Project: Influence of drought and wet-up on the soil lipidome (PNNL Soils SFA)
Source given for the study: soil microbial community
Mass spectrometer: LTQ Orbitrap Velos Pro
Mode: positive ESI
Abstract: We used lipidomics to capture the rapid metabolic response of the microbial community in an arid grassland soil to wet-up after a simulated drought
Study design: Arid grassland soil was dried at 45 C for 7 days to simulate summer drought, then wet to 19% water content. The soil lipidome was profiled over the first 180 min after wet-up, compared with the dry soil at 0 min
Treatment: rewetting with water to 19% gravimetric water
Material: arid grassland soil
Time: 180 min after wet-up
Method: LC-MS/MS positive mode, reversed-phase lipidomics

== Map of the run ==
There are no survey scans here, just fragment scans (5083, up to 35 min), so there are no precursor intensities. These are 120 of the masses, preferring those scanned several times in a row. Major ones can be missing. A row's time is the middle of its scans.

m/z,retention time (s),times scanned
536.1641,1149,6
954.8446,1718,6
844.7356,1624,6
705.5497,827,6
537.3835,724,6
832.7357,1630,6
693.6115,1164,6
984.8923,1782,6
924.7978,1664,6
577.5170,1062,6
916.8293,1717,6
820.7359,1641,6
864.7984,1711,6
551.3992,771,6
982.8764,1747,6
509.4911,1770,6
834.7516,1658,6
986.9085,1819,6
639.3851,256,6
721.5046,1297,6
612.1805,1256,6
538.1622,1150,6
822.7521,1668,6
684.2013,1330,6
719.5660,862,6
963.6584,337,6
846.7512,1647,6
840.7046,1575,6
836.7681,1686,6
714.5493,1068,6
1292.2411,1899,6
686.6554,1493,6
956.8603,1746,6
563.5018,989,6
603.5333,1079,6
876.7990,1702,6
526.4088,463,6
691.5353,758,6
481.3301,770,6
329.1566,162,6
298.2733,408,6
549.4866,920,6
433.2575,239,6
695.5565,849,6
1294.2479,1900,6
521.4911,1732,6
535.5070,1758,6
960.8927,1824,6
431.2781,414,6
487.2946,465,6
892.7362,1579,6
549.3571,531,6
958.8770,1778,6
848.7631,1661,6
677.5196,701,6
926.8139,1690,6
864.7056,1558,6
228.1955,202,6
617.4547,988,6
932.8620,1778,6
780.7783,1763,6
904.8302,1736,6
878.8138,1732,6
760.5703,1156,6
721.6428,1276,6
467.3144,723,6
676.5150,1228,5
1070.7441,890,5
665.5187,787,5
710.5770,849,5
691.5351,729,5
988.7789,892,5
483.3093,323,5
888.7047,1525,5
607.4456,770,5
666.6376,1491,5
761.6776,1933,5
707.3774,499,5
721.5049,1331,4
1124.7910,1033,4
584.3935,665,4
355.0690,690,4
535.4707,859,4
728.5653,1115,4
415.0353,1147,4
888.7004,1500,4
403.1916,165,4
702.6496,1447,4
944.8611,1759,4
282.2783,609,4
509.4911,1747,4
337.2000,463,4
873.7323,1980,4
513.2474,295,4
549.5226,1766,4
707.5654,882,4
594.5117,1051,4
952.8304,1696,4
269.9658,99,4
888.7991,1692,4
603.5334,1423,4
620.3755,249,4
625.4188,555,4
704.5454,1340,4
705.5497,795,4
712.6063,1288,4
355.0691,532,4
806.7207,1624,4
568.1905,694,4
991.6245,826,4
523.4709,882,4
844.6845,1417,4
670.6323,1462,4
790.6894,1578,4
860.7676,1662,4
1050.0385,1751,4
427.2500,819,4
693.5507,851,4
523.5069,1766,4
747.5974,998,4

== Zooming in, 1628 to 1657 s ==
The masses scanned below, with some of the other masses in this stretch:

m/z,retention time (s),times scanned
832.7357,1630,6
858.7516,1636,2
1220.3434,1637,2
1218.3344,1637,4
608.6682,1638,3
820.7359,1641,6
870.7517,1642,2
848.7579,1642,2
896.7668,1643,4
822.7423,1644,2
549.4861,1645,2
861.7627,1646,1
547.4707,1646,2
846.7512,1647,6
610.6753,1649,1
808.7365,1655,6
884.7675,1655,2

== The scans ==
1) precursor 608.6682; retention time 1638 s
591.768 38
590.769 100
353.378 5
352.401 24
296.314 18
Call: Reads as inorganic or metal-containing ion. Confidence 0.80.

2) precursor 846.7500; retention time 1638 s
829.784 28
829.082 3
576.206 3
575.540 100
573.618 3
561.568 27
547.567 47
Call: Best ion formula, uncertain: C53H100NO6+. Confidence 0.51.
Assigned peaks:
m/z 575.540 C38H71O3+

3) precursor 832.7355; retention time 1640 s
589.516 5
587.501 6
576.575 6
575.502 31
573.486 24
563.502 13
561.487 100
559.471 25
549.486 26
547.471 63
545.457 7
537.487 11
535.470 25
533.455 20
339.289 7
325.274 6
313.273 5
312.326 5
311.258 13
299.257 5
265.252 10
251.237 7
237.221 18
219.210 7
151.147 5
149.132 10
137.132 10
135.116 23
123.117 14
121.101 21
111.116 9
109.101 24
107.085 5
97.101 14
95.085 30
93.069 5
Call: Lipid: TG 49:3 (C52H94O6, [M+NH4]+).
Assigned peaks:
m/z 93.069 C7H9+
m/z 95.085 C7H11+
m/z 97.101 C7H13+
m/z 107.085 C8H11+
m/z 109.101 C8H13+
m/z 111.116 C8H15+
m/z 121.101 C9H13+
m/z 123.117 C9H15+
m/z 135.116 C10H15+
m/z 137.132 C10H17+
m/z 149.132 C11H17+
m/z 151.147 C11H19+
m/z 219.210 C16H27+
m/z 237.221 C16H29O+
m/z 251.237 C17H31O+
m/z 265.252 C18H33O+
m/z 299.257 C18H35O3+
m/z 311.258 C19H35O3+
m/z 312.326 C20H42NO+
m/z 313.273 C19H37O3+
m/z 325.274 C20H37O3+
m/z 339.289 C21H39O3+
m/z 533.455 C34H61O4+
m/z 535.470 C34H63O4+
m/z 537.487 C34H65O4+
m/z 545.457 C35H61O4+
m/z 547.471 C35H63O4+
m/z 549.486 C35H65O4+
m/z 559.471 C36H63O4+
m/z 561.487 C36H65O4+
m/z 563.502 C36H67O4+
m/z 573.486 C37H65O4+
m/z 575.502 C37H67O4+
m/z 587.501 C38H67O4+
m/z 589.516 C38H69O4+

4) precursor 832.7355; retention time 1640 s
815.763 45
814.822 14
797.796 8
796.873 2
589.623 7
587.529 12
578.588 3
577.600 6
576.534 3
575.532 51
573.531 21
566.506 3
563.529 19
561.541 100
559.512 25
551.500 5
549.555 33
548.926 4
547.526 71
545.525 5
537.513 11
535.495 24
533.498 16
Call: Best ion formula, uncertain: C52H98NO6+.

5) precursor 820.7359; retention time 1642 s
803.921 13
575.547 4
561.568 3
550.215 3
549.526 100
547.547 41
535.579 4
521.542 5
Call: Best ion formula, uncertain: C51H98NO6+.

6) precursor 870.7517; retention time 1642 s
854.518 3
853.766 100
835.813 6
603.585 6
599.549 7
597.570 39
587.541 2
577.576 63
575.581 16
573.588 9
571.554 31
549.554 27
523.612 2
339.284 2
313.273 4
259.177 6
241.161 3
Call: Best ion formula, uncertain: C55H100NO6+.

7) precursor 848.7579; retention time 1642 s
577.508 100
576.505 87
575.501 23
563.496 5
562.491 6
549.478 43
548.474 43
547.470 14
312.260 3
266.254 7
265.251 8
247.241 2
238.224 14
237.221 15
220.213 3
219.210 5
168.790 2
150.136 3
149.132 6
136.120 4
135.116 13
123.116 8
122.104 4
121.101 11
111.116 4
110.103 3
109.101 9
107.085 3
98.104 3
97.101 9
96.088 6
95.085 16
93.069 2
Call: Best ion formula, uncertain: C53H100NO6+. What was isolated is the M+2 isotope of that ion.

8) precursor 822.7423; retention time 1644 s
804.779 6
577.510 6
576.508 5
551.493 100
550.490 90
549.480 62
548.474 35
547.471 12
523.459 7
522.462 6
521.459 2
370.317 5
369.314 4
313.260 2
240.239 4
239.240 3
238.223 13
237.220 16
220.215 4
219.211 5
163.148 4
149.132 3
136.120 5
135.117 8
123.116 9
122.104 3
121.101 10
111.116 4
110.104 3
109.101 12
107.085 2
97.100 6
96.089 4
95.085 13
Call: Best ion formula, uncertain: C51H98NO6+. What was isolated is the M+2 isotope of that ion.

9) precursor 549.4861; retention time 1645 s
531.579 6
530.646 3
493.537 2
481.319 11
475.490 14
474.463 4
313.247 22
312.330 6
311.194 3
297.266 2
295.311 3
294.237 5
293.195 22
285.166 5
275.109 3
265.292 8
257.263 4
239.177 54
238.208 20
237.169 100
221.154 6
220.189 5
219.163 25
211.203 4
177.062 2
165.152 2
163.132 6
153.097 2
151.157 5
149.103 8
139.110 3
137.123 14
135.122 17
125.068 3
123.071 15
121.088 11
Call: The ion is C35H65O4+. A better scan would help confirm this.

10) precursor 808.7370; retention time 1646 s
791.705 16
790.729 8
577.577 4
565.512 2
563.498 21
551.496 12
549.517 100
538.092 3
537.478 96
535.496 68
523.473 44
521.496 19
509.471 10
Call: The ion is C50H98NO6+.

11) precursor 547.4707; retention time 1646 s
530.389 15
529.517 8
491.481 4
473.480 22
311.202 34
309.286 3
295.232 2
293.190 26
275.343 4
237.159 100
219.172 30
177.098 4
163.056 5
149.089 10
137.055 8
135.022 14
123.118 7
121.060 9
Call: The ion is C35H63O4+. A better scan would help confirm this. Much of the strong signal is not assigned to this ion.

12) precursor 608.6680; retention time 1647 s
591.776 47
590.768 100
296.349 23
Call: Best ion formula, uncertain: C41H86NO+. A better scan would help confirm this.

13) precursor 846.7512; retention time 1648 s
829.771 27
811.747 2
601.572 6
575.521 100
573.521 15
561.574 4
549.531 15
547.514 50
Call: Best ion formula, uncertain: C53H100NO6+.
Assigned peaks:
m/z 573.521 C38H69O3+
m/z 575.521 C34H71O6+

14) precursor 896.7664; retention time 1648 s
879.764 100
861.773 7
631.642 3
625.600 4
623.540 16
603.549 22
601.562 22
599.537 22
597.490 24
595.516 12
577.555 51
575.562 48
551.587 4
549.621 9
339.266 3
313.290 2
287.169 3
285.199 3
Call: Best ion formula, uncertain: C57H102NO6+. Confidence 0.83. Class: Glycerolipids.
Assigned peaks:
m/z 577.555 C38H73O3+
m/z 599.537 C40H71O3+
m/z 603.549 C43H71O+
m/z 623.540 C42H71O3+
m/z 879.764 C57H101NO5+•

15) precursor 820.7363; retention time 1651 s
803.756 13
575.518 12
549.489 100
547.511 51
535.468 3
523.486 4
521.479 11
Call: Best ion formula, uncertain: C51H98NO6+.
Assigned peaks:
m/z 549.489 C35H65O4+

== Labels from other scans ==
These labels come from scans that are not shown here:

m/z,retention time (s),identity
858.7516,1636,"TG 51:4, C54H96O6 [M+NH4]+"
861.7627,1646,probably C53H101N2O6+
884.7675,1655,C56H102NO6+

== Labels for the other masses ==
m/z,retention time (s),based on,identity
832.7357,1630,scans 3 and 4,"TG 49:3, C52H94O6 [M+NH4]+"
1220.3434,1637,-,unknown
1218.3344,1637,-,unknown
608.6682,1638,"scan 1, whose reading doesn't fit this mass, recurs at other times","unknown (perhaps background, or a peak's tail)"
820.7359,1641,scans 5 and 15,tentatively C51H98NO6+
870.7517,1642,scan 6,tentatively C55H100NO6+
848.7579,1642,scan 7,perhaps an isotope peak of C53H100NO6+
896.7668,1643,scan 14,tentatively C57H102NO6+
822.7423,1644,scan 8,perhaps an isotope peak of C51H98NO6+
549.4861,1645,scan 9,probably C35H65O4+
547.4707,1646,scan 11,probably C35H63O4+ (the spectrum may be mixed)
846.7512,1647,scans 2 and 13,tentatively C53H100NO6+
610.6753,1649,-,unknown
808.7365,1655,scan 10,probably C50H98NO6+